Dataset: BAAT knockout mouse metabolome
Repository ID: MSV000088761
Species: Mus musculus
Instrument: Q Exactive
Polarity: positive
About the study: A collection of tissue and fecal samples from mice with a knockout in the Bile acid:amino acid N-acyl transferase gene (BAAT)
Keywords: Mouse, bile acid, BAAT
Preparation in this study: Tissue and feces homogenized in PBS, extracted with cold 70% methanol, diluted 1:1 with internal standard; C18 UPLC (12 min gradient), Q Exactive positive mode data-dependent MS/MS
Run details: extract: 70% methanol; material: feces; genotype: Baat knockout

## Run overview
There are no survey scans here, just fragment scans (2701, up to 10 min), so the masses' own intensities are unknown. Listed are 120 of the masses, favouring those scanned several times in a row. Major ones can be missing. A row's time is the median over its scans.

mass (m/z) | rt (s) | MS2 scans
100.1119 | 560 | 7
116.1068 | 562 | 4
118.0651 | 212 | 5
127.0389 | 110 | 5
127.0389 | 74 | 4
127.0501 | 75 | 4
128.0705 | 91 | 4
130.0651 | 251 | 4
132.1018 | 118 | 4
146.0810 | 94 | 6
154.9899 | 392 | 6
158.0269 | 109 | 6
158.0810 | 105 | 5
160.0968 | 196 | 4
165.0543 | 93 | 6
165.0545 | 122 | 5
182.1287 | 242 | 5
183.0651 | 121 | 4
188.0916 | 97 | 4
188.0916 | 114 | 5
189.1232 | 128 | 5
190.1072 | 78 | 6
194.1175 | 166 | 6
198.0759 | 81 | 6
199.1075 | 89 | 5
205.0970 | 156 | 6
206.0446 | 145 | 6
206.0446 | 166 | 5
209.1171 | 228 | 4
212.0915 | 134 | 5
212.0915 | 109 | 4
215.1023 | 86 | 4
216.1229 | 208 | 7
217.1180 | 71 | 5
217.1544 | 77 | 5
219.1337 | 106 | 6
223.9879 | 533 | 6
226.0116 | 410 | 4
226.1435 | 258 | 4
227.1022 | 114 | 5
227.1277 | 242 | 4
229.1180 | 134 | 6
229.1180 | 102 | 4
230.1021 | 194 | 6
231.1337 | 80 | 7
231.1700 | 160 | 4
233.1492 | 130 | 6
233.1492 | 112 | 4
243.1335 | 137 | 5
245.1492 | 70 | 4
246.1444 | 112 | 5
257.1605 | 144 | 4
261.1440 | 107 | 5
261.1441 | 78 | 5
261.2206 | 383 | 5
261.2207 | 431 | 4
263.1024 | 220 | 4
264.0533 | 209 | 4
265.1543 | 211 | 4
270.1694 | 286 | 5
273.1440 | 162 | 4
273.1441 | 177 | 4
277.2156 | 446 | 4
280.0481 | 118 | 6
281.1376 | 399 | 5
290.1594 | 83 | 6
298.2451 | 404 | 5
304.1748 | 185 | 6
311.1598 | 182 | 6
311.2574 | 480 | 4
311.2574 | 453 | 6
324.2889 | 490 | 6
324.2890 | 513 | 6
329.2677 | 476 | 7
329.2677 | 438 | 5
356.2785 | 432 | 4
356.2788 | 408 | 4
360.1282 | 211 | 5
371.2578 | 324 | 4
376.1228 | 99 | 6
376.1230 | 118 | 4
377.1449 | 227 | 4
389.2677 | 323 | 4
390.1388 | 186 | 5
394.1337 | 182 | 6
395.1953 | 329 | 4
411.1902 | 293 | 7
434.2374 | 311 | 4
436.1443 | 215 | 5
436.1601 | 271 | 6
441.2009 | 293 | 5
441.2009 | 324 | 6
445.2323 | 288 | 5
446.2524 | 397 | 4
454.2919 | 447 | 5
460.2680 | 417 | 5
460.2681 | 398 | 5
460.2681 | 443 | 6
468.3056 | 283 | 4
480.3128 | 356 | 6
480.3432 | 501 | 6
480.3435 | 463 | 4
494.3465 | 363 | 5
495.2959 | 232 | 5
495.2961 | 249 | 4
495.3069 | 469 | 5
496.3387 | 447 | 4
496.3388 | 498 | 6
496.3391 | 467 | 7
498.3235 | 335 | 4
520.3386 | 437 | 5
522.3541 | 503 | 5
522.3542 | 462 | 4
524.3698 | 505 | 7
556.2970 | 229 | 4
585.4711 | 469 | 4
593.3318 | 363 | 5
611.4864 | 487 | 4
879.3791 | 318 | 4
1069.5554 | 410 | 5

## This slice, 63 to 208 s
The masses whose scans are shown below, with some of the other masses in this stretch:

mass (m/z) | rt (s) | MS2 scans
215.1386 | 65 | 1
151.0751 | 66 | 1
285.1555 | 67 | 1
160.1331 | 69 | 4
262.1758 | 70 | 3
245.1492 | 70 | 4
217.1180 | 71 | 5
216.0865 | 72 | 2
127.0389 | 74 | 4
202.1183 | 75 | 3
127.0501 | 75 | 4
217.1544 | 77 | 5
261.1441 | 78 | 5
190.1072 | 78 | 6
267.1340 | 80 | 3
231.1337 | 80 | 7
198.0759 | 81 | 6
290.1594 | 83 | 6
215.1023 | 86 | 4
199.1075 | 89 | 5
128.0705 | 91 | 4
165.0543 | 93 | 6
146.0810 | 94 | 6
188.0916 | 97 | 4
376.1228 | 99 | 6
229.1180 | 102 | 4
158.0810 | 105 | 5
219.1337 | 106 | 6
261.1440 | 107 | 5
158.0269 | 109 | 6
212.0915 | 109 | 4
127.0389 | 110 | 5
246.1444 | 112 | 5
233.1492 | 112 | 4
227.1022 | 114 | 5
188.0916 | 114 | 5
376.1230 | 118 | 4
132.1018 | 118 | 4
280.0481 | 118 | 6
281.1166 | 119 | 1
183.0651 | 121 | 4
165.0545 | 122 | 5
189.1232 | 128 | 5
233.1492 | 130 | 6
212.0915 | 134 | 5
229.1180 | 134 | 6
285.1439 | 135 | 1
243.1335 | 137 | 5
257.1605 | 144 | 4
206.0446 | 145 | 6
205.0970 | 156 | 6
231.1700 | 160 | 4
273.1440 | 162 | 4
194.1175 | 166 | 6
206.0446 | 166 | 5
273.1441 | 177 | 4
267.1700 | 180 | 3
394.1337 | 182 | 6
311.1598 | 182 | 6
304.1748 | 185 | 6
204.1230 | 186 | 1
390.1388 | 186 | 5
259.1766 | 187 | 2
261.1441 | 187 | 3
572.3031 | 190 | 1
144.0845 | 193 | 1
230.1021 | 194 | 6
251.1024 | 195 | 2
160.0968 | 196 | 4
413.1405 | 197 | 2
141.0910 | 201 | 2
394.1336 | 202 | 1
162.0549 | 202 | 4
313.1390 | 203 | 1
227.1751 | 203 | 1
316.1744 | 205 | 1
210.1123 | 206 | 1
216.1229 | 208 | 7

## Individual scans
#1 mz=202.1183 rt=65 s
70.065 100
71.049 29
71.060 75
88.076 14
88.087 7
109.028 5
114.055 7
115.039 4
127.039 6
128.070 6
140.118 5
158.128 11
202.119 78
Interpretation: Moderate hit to 2-Oxo-5-(3,3-dimethylguanidine-1-yl)pentanoic acid, C(CCNC(=N)N(C)C)C(=O)C(=O)O; C8H15N3O3 as [M+H]+. The formula is firmer than the structure.
Assigned peaks:
m/z 70.065 C4H8N+
m/z 71.060 C3H7N2+
m/z 88.087 C3H10N3+
m/z 114.055 C5H8NO2+ (loss of C3H8N2O)
m/z 115.039 C5H7O3+ (loss of C3H9N3)
m/z 140.118 C7H14N3+ (loss of CH2O3)
m/z 158.128 C7H16N3O+ (loss of CO2)
m/z 202.119 C8H16N3O3+ (precursor)

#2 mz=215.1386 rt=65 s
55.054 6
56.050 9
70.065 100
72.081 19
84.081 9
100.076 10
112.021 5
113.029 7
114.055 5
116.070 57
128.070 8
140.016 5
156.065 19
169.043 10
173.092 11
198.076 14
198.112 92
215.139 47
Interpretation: C10H19N2O3+; most likely C10H18N2O3 as [M+H]+. No structure assigned. (p = 0.98). Class: Carboxylic acids and derivatives.
Candidates for C10H18N2O3 [M+H]+, with the chance of each:
1-(5-aminopentanoyl)pyrrolidine-2-carboxylic acid, NCCCCC(=O)N1CCCC1C(=O)O (in silico), p=19%
something else, p=81%
Assigned peaks:
m/z 55.054 C4H7+
m/z 56.050 C3H6N+
m/z 70.065 C4H8N+
m/z 72.081 C4H10N+
m/z 84.081 C5H10N+
m/z 100.076 C5H10NO+
m/z 114.055 C5H8NO2+
m/z 116.070 C5H10NO2+ (loss of C5H9NO)
m/z 128.070 C6H10NO2+ (loss of C4H9NO)
m/z 156.065 C7H10NO3+ (loss of C3H9N)
m/z 173.092 C7H13N2O3+ (loss of C3H6)
m/z 198.112 C10H16NO3+ (loss of NH3)
m/z 215.139 C10H19N2O3+ (precursor)

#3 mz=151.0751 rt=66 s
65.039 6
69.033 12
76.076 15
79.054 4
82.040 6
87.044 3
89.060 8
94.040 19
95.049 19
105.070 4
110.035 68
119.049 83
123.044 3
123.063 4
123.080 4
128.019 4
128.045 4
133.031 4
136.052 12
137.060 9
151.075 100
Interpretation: Ion formula C9H11O2+; adduct and structure open. (p = 0.98).
Assigned peaks:
m/z 65.039 C5H5+ (loss of C4H6O2)
m/z 69.033 C4H5O+ (loss of C5H6O)
m/z 79.054 C6H7+ (loss of C3H4O2)
m/z 87.044 C4H7O2+ (loss of C5H4)
m/z 95.049 C6H7O+ (loss of C3H4O)
m/z 105.070 C8H9+ (loss of CH2O2)
m/z 119.049 C8H7O+ (loss of CH4O)
m/z 123.044 C7H7O2+ (loss of C2H4)
m/z 123.080 C8H11O+ (loss of CO)
m/z 136.052 C8H8O2+•
m/z 137.060 C8H9O2+ (loss of CH2)
m/z 151.075 C9H11O2+ (precursor)

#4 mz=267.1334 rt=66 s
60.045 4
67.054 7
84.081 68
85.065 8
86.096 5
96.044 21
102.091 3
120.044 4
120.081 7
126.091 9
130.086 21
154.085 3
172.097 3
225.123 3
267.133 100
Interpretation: C13H19N2O4+; most likely C13H18N2O4 as [M+H]+. No structure assigned. (p = 0.72). Class: Carboxylic acids and derivatives.
Candidates for C13H18N2O4 [M+H]+, with the chance of each:
CC(=O)NC(CCCCn1ccc(=O)cc1)C(=O)O (in silico), p=12%
CC(=O)NC(CCCC[n+]1cccc(O)c1)C(=O)[O-] (in silico), p=3%
something else, p=85%
Assigned peaks:
m/z 60.045 C2H6NO+
m/z 67.054 C5H7+
m/z 84.081 C5H10N+
m/z 85.065 C5H9O+
m/z 86.096 C5H12N+
m/z 96.044 C5H6NO+
m/z 102.091 C5H12NO+
m/z 120.044 C7H6NO+
m/z 120.081 C8H10N+
m/z 126.091 C7H12NO+
m/z 130.086 C6H12NO2+
m/z 154.085 C8H12NO2+
m/z 172.097 C8H14NO3+ (loss of C5H5NO)
m/z 225.123 C11H17N2O3+ (loss of C2H2O)
m/z 267.133 C13H19N2O4+ (precursor)

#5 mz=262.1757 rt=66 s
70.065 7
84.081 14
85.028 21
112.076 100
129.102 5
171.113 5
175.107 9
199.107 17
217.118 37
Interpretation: Ion formula probably C11H24N3O4+. (p = 0.86). Class: Carboxylic acids and derivatives.
Assigned peaks:
m/z 70.065 C4H8N+
m/z 84.081 C5H10N+
m/z 85.028 C4H5O2+
m/z 112.076 C6H10NO+
m/z 129.102 C6H13N2O+
m/z 171.113 C8H15N2O2+ (loss of C3H9NO2)
m/z 175.107 C7H15N2O3+ (loss of C4H9NO)
m/z 199.107 C9H15N2O3+
m/z 217.118 C9H17N2O4+ (loss of C2H7N)

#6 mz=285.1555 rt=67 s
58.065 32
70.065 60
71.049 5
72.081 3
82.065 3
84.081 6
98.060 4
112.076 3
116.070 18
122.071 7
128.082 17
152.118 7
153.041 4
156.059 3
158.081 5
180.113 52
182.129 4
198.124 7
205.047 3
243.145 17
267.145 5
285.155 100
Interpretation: C12H21N4O4+; most likely C12H20N4O4 as [M+H]+. No structure assigned. (p = 0.81). Class: Carboxylic acids and derivatives.
Candidates for C12H20N4O4 [M+H]+, with the chance of each:
CC(=O)NC(CCCN=C1NC(=O)C(C)N1C)C(=O)O (in silico), p=13%
something else, p=87%
Assigned peaks:
m/z 58.065 C3H8N+
m/z 70.065 C4H8N+
m/z 71.049 C4H7O+
m/z 72.081 C4H10N+
m/z 82.065 C5H8N+
m/z 84.081 C5H10N+
m/z 98.060 C5H8NO+
m/z 112.076 C6H10NO+
m/z 116.070 C5H10NO2+
m/z 122.071 C6H8N3+
m/z 128.082 C5H10N3O+
m/z 152.118 C8H14N3+
m/z 153.041 C5H5N4O2+
m/z 158.081 C7H12NO3+
m/z 180.113 C9H14N3O+
m/z 182.129 C9H16N3O+
m/z 198.124 C9H16N3O2+ (loss of C3H5NO2)
m/z 243.145 C10H19N4O3+ (loss of C2H2O)
m/z 267.145 C12H19N4O3+ (loss of H2O)
m/z 285.155 C12H21N4O4+ (precursor)

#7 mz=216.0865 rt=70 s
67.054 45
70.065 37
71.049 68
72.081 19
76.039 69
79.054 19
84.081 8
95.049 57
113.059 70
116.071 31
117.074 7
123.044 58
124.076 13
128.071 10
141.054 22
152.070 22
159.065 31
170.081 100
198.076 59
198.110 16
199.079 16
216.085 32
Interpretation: Ion formula C9H14NO5+; adduct and structure open. (p = 1.00). Class: Carboxylic acids and derivatives.
Assigned peaks:
m/z 67.054 C5H7+
m/z 70.065 C4H8N+
m/z 71.049 C4H7O+
m/z 72.081 C4H10N+
m/z 76.039 C2H6NO2+
m/z 79.054 C6H7+
m/z 84.081 C5H10N+
m/z 95.049 C6H7O+
m/z 113.059 C6H9O2+
m/z 116.071 C5H10NO2+
m/z 123.044 C7H7O2+ (loss of C2H7NO3)
m/z 124.076 C7H10NO+ (loss of C2H4O4)
m/z 128.071 C6H10NO2+ (loss of C3H4O3)
m/z 141.054 C7H9O3+ (loss of C2H5NO2)
m/z 152.070 C8H10NO2+ (loss of CH2O2 + H2O)
m/z 159.065 C7H11O4+ (loss of C2H3NO)
m/z 170.081 C8H12NO3+ (loss of CH2O2)
m/z 198.076 C9H12NO4+ (loss of H2O)
m/z 216.085 C9H14NO5+ (precursor)

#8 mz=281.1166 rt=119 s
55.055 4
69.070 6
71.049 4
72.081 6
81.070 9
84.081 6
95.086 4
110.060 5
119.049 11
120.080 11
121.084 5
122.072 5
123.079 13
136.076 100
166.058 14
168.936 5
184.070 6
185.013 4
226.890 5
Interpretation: Small ions: 136.076 C8H10NO+, 120.080 C8H10N+, 84.081 C5H10N+, 81.070 C6H9+, 72.081 C4H10N+, 69.070 C5H9+. Commonly read as 136.076 (tyrosine immonium), though other structures fit.

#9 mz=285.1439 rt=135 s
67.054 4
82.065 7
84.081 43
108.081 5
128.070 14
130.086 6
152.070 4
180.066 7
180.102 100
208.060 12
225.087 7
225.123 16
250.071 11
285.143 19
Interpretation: C13H21N2O5+; most likely C13H20N2O5 as [M+H]+. No structure assigned. (p = 0.84). Class: Carboxylic acids and derivatives.
Candidates for C13H20N2O5 [M+H]+, with the chance of each:
CC(=O)NC(CCCCNC=C1CCOC1=O)C(=O)O (in silico), p=13%
something else, p=87%
Assigned peaks:
m/z 67.054 C5H7+
m/z 82.065 C5H8N+
m/z 84.081 C5H10N+
m/z 108.081 C7H10N+
m/z 128.070 C6H10NO2+
m/z 130.086 C6H12NO2+
m/z 152.070 C8H10NO2+
m/z 180.066 C9H10NO3+
m/z 180.102 C10H14NO2+
m/z 208.060 C10H10NO4+
m/z 225.087 C10H13N2O4+ (loss of C3H8O)
m/z 225.123 C11H17N2O3+ (loss of C2H4O2)
m/z 285.143 C13H21N2O5+ (precursor)

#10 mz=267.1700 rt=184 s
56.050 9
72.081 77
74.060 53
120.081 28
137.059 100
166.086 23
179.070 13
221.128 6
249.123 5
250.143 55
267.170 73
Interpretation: Ion formula C14H23N2O3+; adduct and structure open. (p = 0.99).
Assigned peaks:
m/z 56.050 C3H6N+
m/z 72.081 C4H10N+
m/z 74.060 C3H8NO+
m/z 120.081 C8H10N+
m/z 137.059 C8H9O2+
m/z 166.086 C9H12NO2+
m/z 179.070 C10H11O3+ (loss of C4H12N2)
m/z 221.128 C12H17N2O2+ (loss of C2H6O)
m/z 250.143 C14H20NO3+ (loss of NH3)
m/z 267.170 C14H23N2O3+ (precursor)

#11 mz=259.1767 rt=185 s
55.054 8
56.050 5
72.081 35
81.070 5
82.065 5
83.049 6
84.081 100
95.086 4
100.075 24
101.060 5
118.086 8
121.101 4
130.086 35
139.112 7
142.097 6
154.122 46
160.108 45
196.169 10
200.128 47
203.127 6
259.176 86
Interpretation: C11H23N4O3+; most likely C11H22N4O3 as [M+H]+. No structure assigned. (p = 0.96).
Candidates for C11H22N4O3 [M+H]+, with the chance of each:
CC(C)C(NC(=O)CCCCNC(=N)N)C(=O)O (in silico), p=18%
5-[5-(diaminomethylideneamino)pentanoylamino]pentanoic acid, NC(N)=NCCCCC(=O)NCCCCC(=O)O, p=4%
something else, p=78%
Assigned peaks:
m/z 55.054 C4H7+
m/z 56.050 C3H6N+
m/z 72.081 C4H10N+
m/z 81.070 C6H9+
m/z 82.065 C5H8N+
m/z 83.049 C5H7O+
m/z 84.081 C5H10N+
m/z 95.086 C7H11+
m/z 100.075 C5H10NO+
m/z 101.060 C5H9O2+
m/z 118.086 C5H12NO2+
m/z 121.101 C9H13+
m/z 130.086 C6H12NO2+
m/z 139.112 C9H15O+
m/z 142.097 C6H12N3O+
m/z 154.122 C9H16NO+
m/z 160.108 C6H14N3O2+ (loss of C5H9NO)
m/z 200.128 C10H18NO3+ (loss of CH5N3)
m/z 259.176 C11H23N4O3+ (precursor)

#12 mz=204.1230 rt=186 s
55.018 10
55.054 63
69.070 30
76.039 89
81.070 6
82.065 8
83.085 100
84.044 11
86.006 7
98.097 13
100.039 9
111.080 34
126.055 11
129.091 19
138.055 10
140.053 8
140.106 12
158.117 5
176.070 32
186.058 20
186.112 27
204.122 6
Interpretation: Ion formula C9H18NO4+; adduct and structure open. (p = 1.00). Class: Carboxylic acids and derivatives.
Assigned peaks:
m/z 55.018 C3H3O+
m/z 55.054 C4H7+
m/z 69.070 C5H9+
m/z 76.039 C2H6NO2+
m/z 81.070 C6H9+
m/z 82.065 C5H8N+
m/z 83.085 C6H11+
m/z 84.044 C4H6NO+
m/z 98.097 C6H12N+
m/z 100.039 C4H6NO2+
m/z 111.080 C7H11O+ (loss of C2H7NO3)
m/z 126.055 C6H8NO2+
m/z 129.091 C7H13O2+ (loss of C2H5NO2)
m/z 138.055 C7H8NO2+
m/z 140.106 C8H14NO+ (loss of CH2O2 + H2O)
m/z 158.117 C8H16NO2+ (loss of CH2O2)
m/z 186.112 C9H16NO3+ (loss of H2O)
m/z 204.122 C9H18NO4+ (precursor)

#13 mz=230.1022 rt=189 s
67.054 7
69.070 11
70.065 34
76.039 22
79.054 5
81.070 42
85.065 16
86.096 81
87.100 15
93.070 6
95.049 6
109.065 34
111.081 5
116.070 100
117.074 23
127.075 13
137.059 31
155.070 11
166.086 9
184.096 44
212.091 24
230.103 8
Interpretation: C10H16NO5+; most likely C10H15NO5 as [M+H]+. No structure assigned. (p = 0.95).
Assigned peaks:
m/z 67.054 C5H7+
m/z 69.070 C5H9+
m/z 70.065 C4H8N+
m/z 76.039 C2H6NO2+
m/z 79.054 C6H7+
m/z 81.070 C6H9+
m/z 85.065 C5H9O+
m/z 86.096 C5H12N+
m/z 93.070 C7H9+
m/z 95.049 C6H7O+
m/z 109.065 C7H9O+
m/z 111.081 C7H11O+
m/z 116.070 C5H10NO2+
m/z 127.075 C7H11O2+
m/z 137.059 C8H9O2+ (loss of C2H7NO3)
m/z 155.070 C8H11O3+ (loss of C2H5NO2)
m/z 166.086 C9H12NO2+ (loss of CH2O2 + H2O)
m/z 184.096 C9H14NO3+ (loss of CH2O2)
m/z 212.091 C10H14NO4+ (loss of H2O)
m/z 230.103 C10H16NO5+ (precursor)

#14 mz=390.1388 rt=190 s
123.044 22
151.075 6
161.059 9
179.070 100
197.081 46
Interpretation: C16H24NO10+; most likely C16H20O10 as [M+NH4]+. No structure assigned. (p = 0.99). Class: Organooxygen compounds.
Assigned peaks:
m/z 123.044 C7H7O2+
m/z 151.075 C9H11O2+
m/z 161.059 C10H9O2+
m/z 179.070 C10H11O3+
m/z 197.081 C10H13O4+

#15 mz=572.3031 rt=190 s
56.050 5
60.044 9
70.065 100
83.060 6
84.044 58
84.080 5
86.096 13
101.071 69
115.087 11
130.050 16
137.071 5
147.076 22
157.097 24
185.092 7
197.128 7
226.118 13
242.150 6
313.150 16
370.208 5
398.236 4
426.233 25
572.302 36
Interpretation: C24H42N7O9+; most likely C24H41N7O9 as [M+H]+. No structure assigned. (p = 0.97). Class: Polypeptides.
Assigned peaks:
m/z 56.050 C3H6N+
m/z 60.044 C2H6NO+
m/z 70.065 C4H8N+
m/z 83.060 C4H7N2+
m/z 84.044 C4H6NO+
m/z 84.080 C5H10N+
m/z 86.096 C5H12N+
m/z 101.071 C4H9N2O+
m/z 115.087 C5H11N2O+
m/z 130.050 C5H8NO3+
m/z 137.071 C7H9N2O+
m/z 147.076 C5H11N2O3+
m/z 157.097 C7H13N2O2+
m/z 185.092 C8H13N2O3+
m/z 197.128 C10H17N2O2+
m/z 226.118 C10H16N3O3+
m/z 242.150 C11H20N3O3+
m/z 313.150 C13H21N4O5+
m/z 398.236 C13H32N7O7+
m/z 426.233 C19H32N5O6+
m/z 572.302 C24H42N7O9+ (precursor)

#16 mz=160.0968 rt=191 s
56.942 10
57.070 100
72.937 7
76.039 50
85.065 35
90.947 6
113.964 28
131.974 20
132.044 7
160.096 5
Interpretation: C7H14NO3+; most likely C7H13NO3 as [M+H]+. No structure assigned. (p = 0.98). Class: Carboxylic acids and derivatives.
Candidates for C7H13NO3 [M+H]+, with the chance of each:
Gly-C5:0, CCCCC(=O)NCC(=O)O, p=30%
Isovalerylglycine, CC(C)CC(=O)NCC(=O)O, p=15%
2-methylbutyrylglycine, CCC(C)C(=O)NCC(=O)O, p=5%
something else, p=50%
Assigned peaks:
m/z 57.070 C4H9+
m/z 76.039 C2H6NO2+ (loss of C5H8O)
m/z 85.065 C5H9O+ (loss of C2H5NO2)
m/z 160.096 C7H14NO3+ (precursor)

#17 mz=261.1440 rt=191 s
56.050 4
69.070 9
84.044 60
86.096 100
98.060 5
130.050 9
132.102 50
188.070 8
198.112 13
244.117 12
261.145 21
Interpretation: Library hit: gamma-Glutamylleucine; C11H20N2O5; [M+H]+; CC(C)CC(NC(=O)CCC(N)C(=O)O)C(=O)O. No standard was run, so an isomer is possible. Compound class: Carboxylic acids and derivatives.
Assigned peaks:
m/z 56.050 C3H6N+
m/z 84.044 C4H6NO+
m/z 86.096 C5H12N+
m/z 130.050 C5H8NO3+
m/z 132.102 C6H14NO2+
m/z 198.112 C10H16NO3+ (loss of CH5NO2)
m/z 244.117 C11H18NO5+ (loss of NH3)
m/z 261.145 C11H21N2O5+ (precursor)

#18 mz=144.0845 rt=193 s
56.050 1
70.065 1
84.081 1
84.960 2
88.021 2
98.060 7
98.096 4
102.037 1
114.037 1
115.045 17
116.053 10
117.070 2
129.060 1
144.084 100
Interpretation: Ion formula C7H14NS+; adduct and structure open. (p = 0.96).
Candidates, with the chance of each:
2-sec-Butyl-4,5-dihydrothiazole, CCC(C)C1=NCCS1 as [M+H]+, p=26%
3,3-diethyl-2H-1,3-thiazol-3-ium, CC[N+]1(CC)C=CSC1 as [M]+, p=7%
3-ethyl-4,5-dimethyl-2H-1,3-thiazole, CCN1CSC(C)=C1C as [M+H]+, p=7%
CCC1=[N+](CC)CCS1 as [M]+ (in silico), p=5%
something else, p=55%
Assigned peaks:
m/z 56.050 C3H6N+ (loss of C4H8S)
m/z 70.065 C4H8N+ (loss of C3H6S)
m/z 84.081 C5H10N+ (loss of C2H4S)
m/z 88.021 C3H6NS+ (loss of C4H8)
m/z 98.096 C6H12N+ (loss of CH2S)
m/z 102.037 C4H8NS+ (loss of C3H6)
m/z 114.037 C5H8NS+ (loss of C2H6)
m/z 116.053 C5H10NS+ (loss of C2H4)
m/z 144.084 C7H14NS+ (precursor)

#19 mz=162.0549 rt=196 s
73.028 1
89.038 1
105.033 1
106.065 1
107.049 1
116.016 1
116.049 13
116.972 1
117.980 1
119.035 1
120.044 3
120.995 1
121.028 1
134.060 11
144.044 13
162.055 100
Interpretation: Ion formula C9H8NO2+; adduct and structure open. (p = 1.00). Class: Quinolines and derivatives. May be an in-source fragment.
Assigned peaks:
m/z 73.028 C3H5O2+ (loss of C6H3N)
m/z 89.038 C7H5+ (loss of C2H3NO2)
m/z 105.033 C7H5O+ (loss of C2H3NO)
m/z 106.065 C7H8N+ (loss of C2O2)
m/z 107.049 C7H7O+ (loss of C2HNO)
m/z 116.049 C8H6N+ (loss of CH2O2)
m/z 120.044 C7H6NO+ (loss of C2H2O)
m/z 121.028 C7H5O2+ (loss of C2H3N)
m/z 134.060 C8H8NO+ (loss of CO)
m/z 144.044 C9H6NO+ (loss of H2O)
m/z 162.055 C9H8NO2+ (precursor)

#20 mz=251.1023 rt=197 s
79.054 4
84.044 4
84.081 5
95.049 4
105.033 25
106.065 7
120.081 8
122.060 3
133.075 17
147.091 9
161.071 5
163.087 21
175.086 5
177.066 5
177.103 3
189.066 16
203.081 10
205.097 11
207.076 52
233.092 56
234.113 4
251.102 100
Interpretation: Ion formula C12H15N2O4+; adduct and structure open. (p = 1.00).
Assigned peaks:
m/z 79.054 C6H7+
m/z 84.044 C4H6NO+
m/z 84.081 C5H10N+
m/z 95.049 C6H7O+
m/z 105.033 C7H5O+
m/z 106.065 C7H8N+
m/z 120.081 C8H10N+
m/z 122.060 C7H8NO+
m/z 133.075 C8H9N2+
m/z 147.091 C9H11N2+
m/z 161.071 C9H9N2O+ (loss of C3H6O3)
m/z 163.087 C9H11N2O+ (loss of C3H4O3)
m/z 175.086 C10H11N2O+ (loss of C2H4O3)
m/z 177.066 C9H9N2O2+ (loss of C3H6O2)
m/z 177.103 C10H13N2O+ (loss of C2H2O3)
m/z 189.066 C10H9N2O2+ (loss of C2H6O2)
m/z 203.081 C11H11N2O2+ (loss of CH4O2)
m/z 205.097 C11H13N2O2+ (loss of CH2O2)
m/z 207.076 C10H11N2O3+ (loss of C2H4O)
m/z 233.092 C12H13N2O3+ (loss of H2O)
m/z 251.102 C12H15N2O4+ (precursor)

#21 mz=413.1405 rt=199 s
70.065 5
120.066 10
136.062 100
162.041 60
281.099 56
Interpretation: C15H20N6O8, seen as [M+H]+. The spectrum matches N6-Threonylcarbamoyladenosine, CC(O)C(NC(=O)Nc1ncnc2c1ncn2C1OC(CO)C(O)C1O)C(=O)O (MSI level 2).
Assigned peaks:
m/z 120.066 C4H10NO3+ (*NC(C(=O)O)C(C)O)
m/z 136.062 C5H6N5+ protonated adenine
m/z 162.041 C6H4N5O+
m/z 281.099 C10H13N6O4+ (*n1cnc2c(NC(=O)NC(C(=O)O)C(C)O)ncnc21)

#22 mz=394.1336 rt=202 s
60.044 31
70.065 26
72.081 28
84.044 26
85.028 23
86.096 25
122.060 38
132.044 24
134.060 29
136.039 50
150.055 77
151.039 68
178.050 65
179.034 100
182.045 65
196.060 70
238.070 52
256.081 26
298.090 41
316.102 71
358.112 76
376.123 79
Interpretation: Ion formula C15H24NO11+; adduct and structure open. (p = 1.00).
Assigned peaks:
m/z 60.044 C2H6NO+
m/z 70.065 C4H8N+
m/z 72.081 C4H10N+
m/z 84.044 C4H6NO+
m/z 85.028 C4H5O2+
m/z 86.096 C5H12N+
m/z 122.060 C7H8NO+
m/z 132.044 C8H6NO+
m/z 134.060 C8H8NO+
m/z 136.039 C7H6NO2+
m/z 150.055 C8H8NO2+
m/z 151.039 C8H7O3+
m/z 178.050 C9H8NO3+
m/z 179.034 C9H7O4+
m/z 182.045 C8H8NO4+
m/z 196.060 C9H10NO4+
m/z 256.081 C11H14NO6+
m/z 316.102 C13H18NO8+ (loss of C2H6O3)
m/z 358.112 C15H20NO9+ (loss of 2 H2O)
m/z 376.123 C15H22NO10+ (loss of H2O)

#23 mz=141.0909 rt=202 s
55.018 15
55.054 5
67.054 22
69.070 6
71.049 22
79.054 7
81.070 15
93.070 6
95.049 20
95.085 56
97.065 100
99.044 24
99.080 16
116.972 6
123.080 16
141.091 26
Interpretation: Ion formula C8H13O2+; adduct and structure open. (p = 1.00).
Assigned peaks:
m/z 55.018 C3H3O+ (loss of C5H10O)
m/z 55.054 C4H7+ (loss of C4H6O2)
m/z 67.054 C5H7+ (loss of C3H6O2)
m/z 69.070 C5H9+ (loss of C3H4O2)
m/z 71.049 C4H7O+ (loss of C4H6O)
m/z 79.054 C6H7+ (loss of C2H6O2)
m/z 81.070 C6H9+ (loss of C2H4O2)
m/z 93.070 C7H9+ (loss of CH4O2)
m/z 95.049 C6H7O+ (loss of C2H6O)
m/z 95.085 C7H11+ (loss of CH2O2)
m/z 97.065 C6H9O+ (loss of C2H4O)
m/z 99.044 C5H7O2+ (loss of C3H6)
m/z 99.080 C6H11O+ (loss of C2H2O)
m/z 123.080 C8H11O+ (loss of H2O)
m/z 141.091 C8H13O2+ (precursor)

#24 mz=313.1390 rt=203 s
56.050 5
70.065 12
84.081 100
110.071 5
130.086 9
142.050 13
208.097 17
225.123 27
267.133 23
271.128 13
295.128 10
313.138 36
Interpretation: C14H21N2O6+; most likely C14H20N2O6 as [M+H]+. No structure assigned. (p = 0.90).
Candidates for C14H20N2O6 [M+H]+, with the chance of each:
CC(=O)NC(CCCCNC=C1C(=O)CCOC1=O)C(=O)O (in silico), p=5%
CC(=O)NC(CCCCn1cc(O)c(=O)cc1CO)C(=O)O (in silico), p=5%
something else, p=90%
Assigned peaks:
m/z 56.050 C3H6N+
m/z 70.065 C4H8N+
m/z 84.081 C5H10N+
m/z 130.086 C6H12NO2+
m/z 142.050 C6H8NO3+
m/z 208.097 C11H14NO3+
m/z 225.123 C11H17N2O3+ (loss of C3H4O3)
m/z 267.133 C13H19N2O4+ (loss of CH2O2)
m/z 271.128 C12H19N2O5+ (loss of C2H2O)
m/z 295.128 C14H19N2O5+ (loss of H2O)
m/z 313.138 C14H21N2O6+ (precursor)

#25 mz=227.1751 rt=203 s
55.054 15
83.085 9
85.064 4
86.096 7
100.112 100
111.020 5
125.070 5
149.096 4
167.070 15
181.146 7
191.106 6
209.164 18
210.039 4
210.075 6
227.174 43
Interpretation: Ion formula C12H23N2O2+; adduct and structure open. (p = 0.99).
Assigned peaks:
m/z 55.054 C4H7+
m/z 83.085 C6H11+
m/z 85.064 C5H9O+
m/z 86.096 C5H12N+
m/z 100.112 C6H14N+
m/z 125.070 C6H9N2O+
m/z 149.096 C10H13O+
m/z 209.164 C12H21N2O+ (loss of H2O)
m/z 227.174 C12H23N2O2+ (precursor)

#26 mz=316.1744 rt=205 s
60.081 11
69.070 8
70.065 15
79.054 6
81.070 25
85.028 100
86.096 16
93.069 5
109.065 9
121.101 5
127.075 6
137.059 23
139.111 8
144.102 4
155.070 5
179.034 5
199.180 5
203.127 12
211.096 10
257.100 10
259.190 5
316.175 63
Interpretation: acylcarnitine; CAR 8:2;O2; C15H25NO6; [M+H]+. The places of the oxygens and of any double bond are not determined.
Assigned peaks:
m/z 60.081 C3H10N+
m/z 69.070 C5H9+
m/z 70.065 C4H8N+
m/z 79.054 C6H7+
m/z 81.070 C6H9+
m/z 85.028 C4H5O2+
m/z 86.096 C5H12N+
m/z 93.069 C7H9+
m/z 109.065 C7H9O+
m/z 121.101 C9H13+
m/z 127.075 C7H11O2+
m/z 137.059 C8H9O2+
m/z 139.111 C9H15O+
m/z 144.102 C7H14NO2+
m/z 155.070 C8H11O3+
m/z 203.127 C10H19O4+
m/z 211.096 C11H15O4+
m/z 316.175 C15H26NO6+ (precursor)

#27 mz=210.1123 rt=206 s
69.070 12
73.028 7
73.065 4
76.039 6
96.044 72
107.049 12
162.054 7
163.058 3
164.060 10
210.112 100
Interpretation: Ion formula probably C11H16NO3+. (p = 0.76).
Candidates for C11H15NO3 [M+H]+, with the chance of each:
2-(3-hydroxypyridin-1-ium-1-yl)-4-methylpentanoate, CC(C)CC(C(=O)[O-])[n+]1cccc(O)c1, p=14%
something else, p=86%
Assigned peaks:
m/z 69.070 C5H9+
m/z 73.028 C3H5O2+
m/z 73.065 C4H9O+
m/z 76.039 C2H6NO2+
m/z 96.044 C5H6NO+
m/z 107.049 C7H7O+
m/z 162.054 C9H8NO2+
m/z 210.112 C11H16NO3+ (precursor)

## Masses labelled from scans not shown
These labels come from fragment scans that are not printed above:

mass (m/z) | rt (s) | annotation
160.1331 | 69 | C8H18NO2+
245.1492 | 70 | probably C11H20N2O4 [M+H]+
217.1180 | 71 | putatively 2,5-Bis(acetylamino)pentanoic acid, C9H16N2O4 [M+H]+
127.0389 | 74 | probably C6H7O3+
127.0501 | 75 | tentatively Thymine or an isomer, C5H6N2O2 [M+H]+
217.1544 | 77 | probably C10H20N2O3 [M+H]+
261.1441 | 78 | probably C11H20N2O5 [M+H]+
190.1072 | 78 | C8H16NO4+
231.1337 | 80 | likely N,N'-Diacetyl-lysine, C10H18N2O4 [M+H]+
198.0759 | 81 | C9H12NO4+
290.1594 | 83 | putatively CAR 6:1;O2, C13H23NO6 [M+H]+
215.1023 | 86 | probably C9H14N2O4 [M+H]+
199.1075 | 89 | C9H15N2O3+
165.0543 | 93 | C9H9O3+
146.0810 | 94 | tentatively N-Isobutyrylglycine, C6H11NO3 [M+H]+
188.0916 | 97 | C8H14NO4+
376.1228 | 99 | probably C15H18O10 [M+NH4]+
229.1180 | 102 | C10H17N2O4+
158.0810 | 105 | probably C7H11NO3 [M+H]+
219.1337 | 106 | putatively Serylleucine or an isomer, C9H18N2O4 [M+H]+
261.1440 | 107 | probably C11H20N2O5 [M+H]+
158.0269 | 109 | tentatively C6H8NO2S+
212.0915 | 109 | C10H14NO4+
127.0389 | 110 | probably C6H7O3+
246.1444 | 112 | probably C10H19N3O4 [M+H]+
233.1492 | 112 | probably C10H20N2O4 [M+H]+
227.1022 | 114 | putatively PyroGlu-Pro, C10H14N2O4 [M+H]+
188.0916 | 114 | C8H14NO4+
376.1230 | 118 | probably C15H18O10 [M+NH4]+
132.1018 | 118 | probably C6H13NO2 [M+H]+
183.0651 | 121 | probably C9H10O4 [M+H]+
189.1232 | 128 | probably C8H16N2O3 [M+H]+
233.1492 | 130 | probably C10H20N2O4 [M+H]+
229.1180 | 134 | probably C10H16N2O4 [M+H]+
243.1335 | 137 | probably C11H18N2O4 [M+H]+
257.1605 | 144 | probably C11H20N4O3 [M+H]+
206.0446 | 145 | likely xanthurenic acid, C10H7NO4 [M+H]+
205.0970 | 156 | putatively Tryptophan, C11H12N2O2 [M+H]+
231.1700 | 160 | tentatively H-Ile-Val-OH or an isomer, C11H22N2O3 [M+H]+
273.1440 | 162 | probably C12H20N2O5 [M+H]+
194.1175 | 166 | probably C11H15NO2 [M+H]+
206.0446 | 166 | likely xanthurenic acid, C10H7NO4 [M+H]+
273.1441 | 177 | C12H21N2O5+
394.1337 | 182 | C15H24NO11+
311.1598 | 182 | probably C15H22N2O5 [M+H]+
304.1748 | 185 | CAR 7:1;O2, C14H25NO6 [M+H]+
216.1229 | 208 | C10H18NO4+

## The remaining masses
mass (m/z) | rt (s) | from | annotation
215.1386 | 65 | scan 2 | probably C10H18N2O3 [M+H]+
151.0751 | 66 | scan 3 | C9H11O2+
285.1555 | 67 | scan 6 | probably C12H20N4O4 [M+H]+
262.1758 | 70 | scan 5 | tentatively C11H24N3O4+
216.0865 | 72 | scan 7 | C9H14NO5+
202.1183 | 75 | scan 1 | tentatively 2-Oxo-5-(3,3-dimethylguanidine-1-yl)pentanoic acid or an isomer, C8H15N3O3 [M+H]+
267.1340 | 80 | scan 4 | probably C13H18N2O4 [M+H]+
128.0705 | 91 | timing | probably [M+H-H2O]+ of the molecule that gives 146.0810 (tentatively N-Isobutyrylglycine)
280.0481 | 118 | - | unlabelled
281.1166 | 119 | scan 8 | unlabelled
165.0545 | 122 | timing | probably [M+H-H2O]+ of the molecule that gives 183.0651 (C9H10O4)
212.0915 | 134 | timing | probably [M+H-NH3]+ of the molecule that gives 229.1180 (C10H16N2O4)
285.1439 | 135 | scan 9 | probably C13H20N2O5 [M+H]+
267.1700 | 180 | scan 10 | C14H23N2O3+
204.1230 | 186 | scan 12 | C9H18NO4+
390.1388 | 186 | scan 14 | probably C16H20O10 [M+NH4]+
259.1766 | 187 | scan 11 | probably C11H22N4O3 [M+H]+
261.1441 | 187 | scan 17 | putatively gamma-Glutamylleucine or an isomer, C11H20N2O5 [M+H]+
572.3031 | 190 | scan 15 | probably C24H41N7O9 [M+H]+
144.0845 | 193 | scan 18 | C7H14NS+
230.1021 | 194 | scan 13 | probably C10H15NO5 [M+H]+
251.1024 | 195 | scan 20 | C12H15N2O4+
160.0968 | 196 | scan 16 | probably C7H13NO3 [M+H]+
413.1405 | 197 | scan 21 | putatively N6-Threonylcarbamoyladenosine, C15H20N6O8 [M+H]+
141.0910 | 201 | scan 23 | C8H13O2+
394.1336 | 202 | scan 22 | C15H24NO11+
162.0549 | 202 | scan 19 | C9H8NO2+
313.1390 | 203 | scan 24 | probably C14H20N2O6 [M+H]+
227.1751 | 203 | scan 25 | C12H23N2O2+
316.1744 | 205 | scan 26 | CAR 8:2;O2, C15H25NO6 [M+H]+
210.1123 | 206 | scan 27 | tentatively C11H16NO3+

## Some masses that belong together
- At 94 s, 2 masses probably come from one molecule, tentatively N-Isobutyrylglycine (C6H11NO3): 146.0810 [M+H]+ and 128.0705 [M+H-H2O]+.
- At 121 s, 2 masses probably come from one molecule, C9H10O4: 183.0651 [M+H]+ and 165.0545 [M+H-H2O]+.
- At 134 s, 2 masses probably come from one molecule, C10H16N2O4: 229.1180 [M+H]+ and 212.0915 [M+H-NH3]+.